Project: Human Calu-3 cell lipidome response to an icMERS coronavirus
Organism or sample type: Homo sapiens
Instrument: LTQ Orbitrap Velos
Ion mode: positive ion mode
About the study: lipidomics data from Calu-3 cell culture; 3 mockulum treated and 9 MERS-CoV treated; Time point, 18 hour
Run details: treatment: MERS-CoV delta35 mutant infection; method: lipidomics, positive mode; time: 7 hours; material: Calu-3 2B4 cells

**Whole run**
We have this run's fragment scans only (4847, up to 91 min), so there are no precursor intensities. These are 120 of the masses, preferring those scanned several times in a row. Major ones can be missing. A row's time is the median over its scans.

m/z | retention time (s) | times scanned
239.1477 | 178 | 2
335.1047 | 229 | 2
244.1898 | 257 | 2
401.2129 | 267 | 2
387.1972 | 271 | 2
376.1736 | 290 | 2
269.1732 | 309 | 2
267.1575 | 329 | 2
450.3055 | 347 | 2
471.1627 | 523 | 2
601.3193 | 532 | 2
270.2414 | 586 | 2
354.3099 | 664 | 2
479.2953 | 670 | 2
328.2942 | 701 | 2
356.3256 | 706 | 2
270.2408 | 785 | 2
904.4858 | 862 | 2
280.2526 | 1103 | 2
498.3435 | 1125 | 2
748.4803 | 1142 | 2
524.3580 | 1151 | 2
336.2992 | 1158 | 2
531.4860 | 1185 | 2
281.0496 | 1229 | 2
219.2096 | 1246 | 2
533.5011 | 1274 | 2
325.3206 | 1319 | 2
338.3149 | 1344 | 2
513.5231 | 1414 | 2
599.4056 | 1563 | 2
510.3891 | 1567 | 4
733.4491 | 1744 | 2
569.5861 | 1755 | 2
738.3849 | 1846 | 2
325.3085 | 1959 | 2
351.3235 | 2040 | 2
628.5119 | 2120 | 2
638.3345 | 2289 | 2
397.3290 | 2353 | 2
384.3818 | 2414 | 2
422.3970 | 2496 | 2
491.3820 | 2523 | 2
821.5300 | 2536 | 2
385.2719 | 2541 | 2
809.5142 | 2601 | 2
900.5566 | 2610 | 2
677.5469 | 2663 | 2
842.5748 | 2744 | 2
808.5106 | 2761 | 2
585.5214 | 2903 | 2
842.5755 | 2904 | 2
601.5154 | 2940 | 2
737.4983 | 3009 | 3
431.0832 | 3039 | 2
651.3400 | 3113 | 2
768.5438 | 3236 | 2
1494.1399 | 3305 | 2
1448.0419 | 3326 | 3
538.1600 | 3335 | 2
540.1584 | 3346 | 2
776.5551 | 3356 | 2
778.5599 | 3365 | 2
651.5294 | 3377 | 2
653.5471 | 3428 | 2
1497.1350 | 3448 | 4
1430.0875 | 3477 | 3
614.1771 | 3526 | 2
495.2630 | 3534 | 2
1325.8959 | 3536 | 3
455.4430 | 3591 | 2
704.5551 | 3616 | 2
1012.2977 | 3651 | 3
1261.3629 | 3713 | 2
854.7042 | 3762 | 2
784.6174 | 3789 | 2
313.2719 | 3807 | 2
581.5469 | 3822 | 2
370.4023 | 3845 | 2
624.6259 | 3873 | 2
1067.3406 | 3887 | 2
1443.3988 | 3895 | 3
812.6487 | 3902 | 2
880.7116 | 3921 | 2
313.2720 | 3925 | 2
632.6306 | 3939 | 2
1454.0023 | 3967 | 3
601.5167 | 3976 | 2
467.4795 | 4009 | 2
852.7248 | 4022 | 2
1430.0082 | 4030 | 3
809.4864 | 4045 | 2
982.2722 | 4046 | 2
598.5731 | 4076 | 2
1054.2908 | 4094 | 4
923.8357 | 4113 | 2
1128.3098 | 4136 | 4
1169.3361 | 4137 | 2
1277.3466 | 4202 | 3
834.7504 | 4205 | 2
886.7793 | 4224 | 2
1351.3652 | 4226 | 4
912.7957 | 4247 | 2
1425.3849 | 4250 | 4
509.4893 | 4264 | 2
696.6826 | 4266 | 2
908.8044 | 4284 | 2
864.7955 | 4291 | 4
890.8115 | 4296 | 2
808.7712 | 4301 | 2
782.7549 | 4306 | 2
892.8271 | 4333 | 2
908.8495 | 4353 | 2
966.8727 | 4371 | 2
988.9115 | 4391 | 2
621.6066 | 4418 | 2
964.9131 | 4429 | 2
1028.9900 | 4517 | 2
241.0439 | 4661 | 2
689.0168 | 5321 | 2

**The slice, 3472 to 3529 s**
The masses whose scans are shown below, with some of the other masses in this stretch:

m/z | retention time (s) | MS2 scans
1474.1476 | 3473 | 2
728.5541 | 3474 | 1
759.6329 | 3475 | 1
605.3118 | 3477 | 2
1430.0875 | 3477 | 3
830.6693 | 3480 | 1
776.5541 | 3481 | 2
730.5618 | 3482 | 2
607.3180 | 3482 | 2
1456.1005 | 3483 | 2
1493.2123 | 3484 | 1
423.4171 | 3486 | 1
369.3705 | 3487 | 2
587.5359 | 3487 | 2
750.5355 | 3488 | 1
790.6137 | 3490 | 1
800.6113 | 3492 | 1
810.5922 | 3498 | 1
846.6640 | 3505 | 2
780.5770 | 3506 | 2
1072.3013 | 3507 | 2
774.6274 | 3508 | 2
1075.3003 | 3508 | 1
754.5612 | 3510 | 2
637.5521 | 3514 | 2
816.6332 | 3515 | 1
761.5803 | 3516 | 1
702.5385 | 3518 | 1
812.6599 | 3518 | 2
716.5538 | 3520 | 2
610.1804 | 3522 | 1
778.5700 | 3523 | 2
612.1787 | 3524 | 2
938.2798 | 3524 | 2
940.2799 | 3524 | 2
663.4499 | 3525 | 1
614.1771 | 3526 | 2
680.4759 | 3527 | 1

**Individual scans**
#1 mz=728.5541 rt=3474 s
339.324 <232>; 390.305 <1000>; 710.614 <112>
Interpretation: Ion formula probably C41H79NO7P+. (p = 0.64)

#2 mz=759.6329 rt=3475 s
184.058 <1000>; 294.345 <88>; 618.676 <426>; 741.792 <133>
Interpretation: Ion formula probably C43H88N2O6P+. A better scan would help confirm this. Much of the strong signal is not assigned to this ion.

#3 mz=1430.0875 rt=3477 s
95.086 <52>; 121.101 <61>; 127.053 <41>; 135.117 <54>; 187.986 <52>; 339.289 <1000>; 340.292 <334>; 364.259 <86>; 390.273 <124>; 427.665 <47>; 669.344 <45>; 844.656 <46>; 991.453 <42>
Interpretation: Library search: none. No confident formula. By mass alone: 135.117 C10H15+, 121.101 C9H13+, 95.086 C7H11+.

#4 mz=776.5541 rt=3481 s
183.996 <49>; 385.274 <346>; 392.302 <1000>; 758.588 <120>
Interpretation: Ion formula probably C45H79NO7P+.

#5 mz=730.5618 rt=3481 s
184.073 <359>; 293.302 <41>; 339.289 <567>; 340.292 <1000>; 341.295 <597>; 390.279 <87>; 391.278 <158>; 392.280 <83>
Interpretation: Ion formula probably C41H79NO7P+. What was isolated is the M+2 isotope of that ion.

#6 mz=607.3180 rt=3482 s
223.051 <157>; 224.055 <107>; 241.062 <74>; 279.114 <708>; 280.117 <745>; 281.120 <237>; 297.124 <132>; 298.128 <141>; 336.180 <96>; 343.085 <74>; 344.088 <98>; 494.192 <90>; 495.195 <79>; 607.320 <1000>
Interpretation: Ion formula probably C33H51O6P2+. What was isolated is the M+2 isotope of that ion.

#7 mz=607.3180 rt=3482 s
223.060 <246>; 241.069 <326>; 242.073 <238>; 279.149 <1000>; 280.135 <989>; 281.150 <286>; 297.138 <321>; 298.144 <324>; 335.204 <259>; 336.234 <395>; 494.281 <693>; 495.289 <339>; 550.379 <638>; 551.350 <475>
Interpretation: Ion formula probably C33H51O6P2+. What was isolated is the M+2 isotope of that ion.

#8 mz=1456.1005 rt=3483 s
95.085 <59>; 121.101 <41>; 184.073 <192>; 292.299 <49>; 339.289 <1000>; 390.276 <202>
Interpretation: Probably PE O-36:3, C41H78NO7P, as [2M+H]+. Another ion of the same compound would help confirm this. (p = 0.89).
Peak assignments:
- 95.085 = C7H11+
- 121.101 = C9H13+
- 184.073 = C5H15NO4P+
- 292.299 = C20H38N+
- 339.289 = C21H39O3+
- 390.276 = C20H41NO4P+

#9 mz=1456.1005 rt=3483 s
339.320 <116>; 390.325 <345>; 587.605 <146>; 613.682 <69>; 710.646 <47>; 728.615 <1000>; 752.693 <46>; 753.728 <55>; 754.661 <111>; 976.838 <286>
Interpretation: Ion formula probably C82H157N2O14P2+. Another ion of the same compound would help confirm this. Much of the strong signal is not assigned to this ion.

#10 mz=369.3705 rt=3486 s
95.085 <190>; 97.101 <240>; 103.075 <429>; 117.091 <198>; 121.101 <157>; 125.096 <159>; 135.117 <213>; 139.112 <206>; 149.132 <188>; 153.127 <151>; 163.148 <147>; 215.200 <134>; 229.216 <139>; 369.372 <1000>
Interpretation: Ion formula probably C24H49O2+. (p = 0.89).
Peak assignments:
- 95.085 = C7H11+
- 97.101 = C7H13+
- 103.075 = C5H11O2+
- 117.091 = C6H13O2+
- 121.101 = C9H13+
- 125.096 = C8H13O+
- 135.117 = C10H15+
- 139.112 = C9H15O+
- 149.132 = C11H17+
- 153.127 = C10H17O+
- 163.148 = C12H19+
- 215.200 = C13H27O2+ (loss of C11H22)
- 229.216 = C14H29O2+ (loss of C10H20)
- 369.372 = C24H49O2+ (precursor)

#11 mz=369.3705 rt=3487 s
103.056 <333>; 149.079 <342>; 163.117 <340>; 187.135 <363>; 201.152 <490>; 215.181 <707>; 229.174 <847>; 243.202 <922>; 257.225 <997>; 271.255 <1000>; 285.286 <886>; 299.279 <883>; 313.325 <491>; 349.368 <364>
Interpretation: Ion formula probably C24H49O2+. Much of the strong signal is not assigned to this ion.

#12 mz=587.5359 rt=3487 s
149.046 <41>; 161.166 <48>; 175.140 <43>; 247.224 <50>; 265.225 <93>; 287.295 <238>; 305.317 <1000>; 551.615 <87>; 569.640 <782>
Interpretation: Ion formula probably C39H71O3+. A better scan would help confirm this. Much of the strong signal is not assigned to this ion.

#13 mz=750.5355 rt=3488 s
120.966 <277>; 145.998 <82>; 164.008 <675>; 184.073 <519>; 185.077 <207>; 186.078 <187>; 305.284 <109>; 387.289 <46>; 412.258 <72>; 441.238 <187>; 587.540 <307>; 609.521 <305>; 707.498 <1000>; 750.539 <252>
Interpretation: Ion formula probably C41H78NNaO7P+. A better scan would help confirm this. (p = 0.88).
Peak assignments:
- 145.998 = C2H6NNaO3P+
- 164.008 = C2H8NNaO4P+
- 305.284 = C21H37O+
- 387.289 = C25H39O3+
- 412.258 = C20H40NNaO4P+
- 587.540 = C39H71O3+ (loss of C2H7NNaO4P)
- 609.521 = C39H70NaO3+ (loss of C2H8NO4P)
- 707.498 = C39H73NaO7P+ (loss of C2H5N)
- 750.539 = C41H78NNaO7P+ (precursor)

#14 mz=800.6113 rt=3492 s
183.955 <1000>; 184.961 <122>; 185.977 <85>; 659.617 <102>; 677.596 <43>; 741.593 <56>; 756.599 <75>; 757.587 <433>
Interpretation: Ion formula probably C45H87NO8P+. A better scan would help confirm this. (p = 0.70)

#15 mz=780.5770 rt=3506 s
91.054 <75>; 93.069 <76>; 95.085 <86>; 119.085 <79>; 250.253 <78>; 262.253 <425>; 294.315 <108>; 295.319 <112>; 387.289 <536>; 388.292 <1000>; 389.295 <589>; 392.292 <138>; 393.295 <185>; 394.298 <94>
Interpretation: Ion formula probably C45H81NO7P+. What was isolated is the M+2 isotope of that ion. (p = 0.84)

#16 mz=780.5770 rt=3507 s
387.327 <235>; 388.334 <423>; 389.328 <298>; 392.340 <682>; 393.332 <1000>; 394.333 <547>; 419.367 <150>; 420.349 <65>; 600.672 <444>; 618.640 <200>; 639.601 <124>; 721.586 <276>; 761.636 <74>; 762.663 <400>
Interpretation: Ion formula probably C45H81NO7P+. What was isolated is the M+2 isotope of that ion.

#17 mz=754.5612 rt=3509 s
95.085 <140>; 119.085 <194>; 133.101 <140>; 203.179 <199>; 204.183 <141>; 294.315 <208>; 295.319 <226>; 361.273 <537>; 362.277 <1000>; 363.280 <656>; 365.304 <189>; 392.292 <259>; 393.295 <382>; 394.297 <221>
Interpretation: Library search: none. No confident formula. By mass alone: 133.101 C10H13+, 119.085 C9H11+, 95.085 C7H11+.

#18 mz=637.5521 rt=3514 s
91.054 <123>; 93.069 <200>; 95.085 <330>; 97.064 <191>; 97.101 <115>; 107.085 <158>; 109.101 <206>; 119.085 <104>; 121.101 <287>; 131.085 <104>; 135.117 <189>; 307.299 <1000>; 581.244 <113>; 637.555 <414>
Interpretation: Ion formula probably C43H73O3+.
Peak assignments:
- 91.054 = C7H7+
- 93.069 = C7H9+
- 95.085 = C7H11+
- 97.064 = C6H9O+
- 97.101 = C7H13+
- 107.085 = C8H11+
- 109.101 = C8H13+
- 119.085 = C9H11+
- 121.101 = C9H13+
- 131.085 = C10H11+
- 135.117 = C10H15+
- 307.299 = C21H39O+
- 637.555 = C43H73O3+ (precursor)

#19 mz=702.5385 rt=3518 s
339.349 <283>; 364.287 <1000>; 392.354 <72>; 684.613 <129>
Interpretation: Ion formula probably C39H77NO7P+. A better scan would help confirm this. (p = 0.70)

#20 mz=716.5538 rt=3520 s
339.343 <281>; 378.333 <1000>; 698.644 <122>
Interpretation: Composition C40H79NO7P+; not identified further. A better scan would help confirm this.

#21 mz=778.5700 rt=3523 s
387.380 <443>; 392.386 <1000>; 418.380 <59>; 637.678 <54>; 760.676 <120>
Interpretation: Composition C45H81NO7P+; not identified further. A better scan would help confirm this.

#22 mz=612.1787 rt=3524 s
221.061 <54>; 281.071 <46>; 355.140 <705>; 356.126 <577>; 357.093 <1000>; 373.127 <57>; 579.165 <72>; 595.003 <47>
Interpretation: Reads as siloxane background ion. A better scan would help confirm this. (p = 0.93)

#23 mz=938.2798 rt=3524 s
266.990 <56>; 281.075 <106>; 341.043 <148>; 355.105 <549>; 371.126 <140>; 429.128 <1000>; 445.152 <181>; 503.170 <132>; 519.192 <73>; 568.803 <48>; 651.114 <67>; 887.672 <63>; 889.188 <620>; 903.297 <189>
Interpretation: Reads as siloxane background ion. A better scan would help confirm this. (p = 0.93)

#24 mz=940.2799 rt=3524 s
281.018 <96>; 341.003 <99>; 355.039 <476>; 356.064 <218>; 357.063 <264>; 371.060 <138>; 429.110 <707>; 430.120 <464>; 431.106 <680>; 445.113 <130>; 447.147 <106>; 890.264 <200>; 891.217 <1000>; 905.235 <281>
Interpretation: Reads as siloxane background ion. A better scan would help confirm this. (p = 0.93)

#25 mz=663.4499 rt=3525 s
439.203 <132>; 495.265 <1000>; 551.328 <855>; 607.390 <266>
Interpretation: Likely Tris(2,4-di-tert-butylphenyl)phosphate, CC(C)(C)c1ccc(OP(=O)(Oc2ccc(C(C)(C)C)cc2C(C)(C)C)Oc2ccc(C(C)(C)C)cc2C(C)(C)C)c(C(C)(C)C)c1 or a close isomer (C42H63O4P, [M+H]+). (p = 0.75).
Candidates for C42H63O4P [M+H]+, with the chance of each:
- Tris(2,4-di-tert-butylphenyl)phosphate, CC(C)(C)c1ccc(OP(=O)(Oc2ccc(C(C)(C)C)cc2C(C)(C)C)Oc2ccc(C(C)(C)C)cc2C(C)(C)C)c(C(C)(C)C)c1: 0.40
- tris(3,5-ditert-butylphenyl) phosphate, CC(C)(C)c1cc(OP(=O)(Oc2cc(C(C)(C)C)cc(C(C)(C)C)c2)Oc2cc(C(C)(C)C)cc(C(C)(C)C)c2)cc(C(C)(C)C)c1: 0.04
- other: 0.56
Peak assignments:
- 439.203 = C26H32O4P+
- 495.265 = C30H40O4P+ (loss of C12H24)
- 551.328 = C34H48O4P+ (loss of C8H16)
- 607.390 = C38H56O4P+ (loss of C4H8)

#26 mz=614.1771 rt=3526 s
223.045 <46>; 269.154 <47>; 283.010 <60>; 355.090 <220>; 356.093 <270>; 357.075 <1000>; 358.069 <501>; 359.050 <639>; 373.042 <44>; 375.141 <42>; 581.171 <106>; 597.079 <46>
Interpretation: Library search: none. Candidate ion formulas, none certain: C29H32N3O10S+ 0.09.

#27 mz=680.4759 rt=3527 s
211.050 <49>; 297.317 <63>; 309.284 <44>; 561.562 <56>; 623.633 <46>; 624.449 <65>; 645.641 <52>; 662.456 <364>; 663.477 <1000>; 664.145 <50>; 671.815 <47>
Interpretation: Ion formula probably C42H67NO4P+. Another ion of the same compound would help confirm this. (p = 0.86).
Peak assignments:
- 663.477 = C42H66NO3P+•

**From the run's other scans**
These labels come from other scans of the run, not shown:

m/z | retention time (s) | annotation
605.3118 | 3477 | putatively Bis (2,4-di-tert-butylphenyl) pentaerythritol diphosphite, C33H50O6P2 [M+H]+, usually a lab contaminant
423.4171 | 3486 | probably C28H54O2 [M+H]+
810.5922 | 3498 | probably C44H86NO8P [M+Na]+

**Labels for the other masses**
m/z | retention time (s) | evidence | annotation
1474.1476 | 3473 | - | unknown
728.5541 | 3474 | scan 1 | tentatively C41H79NO7P+
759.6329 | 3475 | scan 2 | tentatively C43H88N2O6P+ (the spectrum may be mixed)
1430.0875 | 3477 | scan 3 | unknown
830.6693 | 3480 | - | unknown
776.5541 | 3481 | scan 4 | tentatively C45H79NO7P+
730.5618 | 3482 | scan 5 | perhaps an isotope peak of C41H79NO7P+
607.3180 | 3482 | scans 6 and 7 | perhaps an isotope peak of C33H51O6P2+
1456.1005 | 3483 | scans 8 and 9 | likely PE O-36:3, C41H78NO7P [2M+H]+
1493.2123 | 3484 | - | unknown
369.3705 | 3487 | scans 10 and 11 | tentatively C24H49O2+
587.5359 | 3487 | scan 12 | tentatively C39H71O3+ (the spectrum may be mixed)
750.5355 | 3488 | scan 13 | tentatively C41H78NNaO7P+
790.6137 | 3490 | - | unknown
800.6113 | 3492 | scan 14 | tentatively C45H87NO8P+
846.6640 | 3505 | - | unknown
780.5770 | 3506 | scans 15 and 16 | perhaps an isotope peak of C45H81NO7P+
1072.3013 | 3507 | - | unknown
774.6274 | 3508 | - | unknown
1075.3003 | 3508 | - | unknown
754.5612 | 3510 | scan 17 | unknown
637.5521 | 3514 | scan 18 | tentatively C43H73O3+
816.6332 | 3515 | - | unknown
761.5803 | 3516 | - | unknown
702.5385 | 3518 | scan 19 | tentatively C39H77NO7P+
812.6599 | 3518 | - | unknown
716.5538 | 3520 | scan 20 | probably C40H79NO7P+
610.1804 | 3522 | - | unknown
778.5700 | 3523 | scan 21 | probably C45H81NO7P+
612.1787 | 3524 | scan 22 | probably a siloxane background ion
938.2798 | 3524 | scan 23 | probably a siloxane background ion
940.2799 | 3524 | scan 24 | probably a siloxane background ion
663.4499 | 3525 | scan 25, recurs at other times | likely Tris(2,4-di-tert-butylphenyl)phosphate or an isomer, C42H63O4P [M+H]+, usually a lab contaminant (perhaps background, or a peak's tail)
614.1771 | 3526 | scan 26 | unknown
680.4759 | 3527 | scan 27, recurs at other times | tentatively C42H67NO4P+ (perhaps background, or a peak's tail)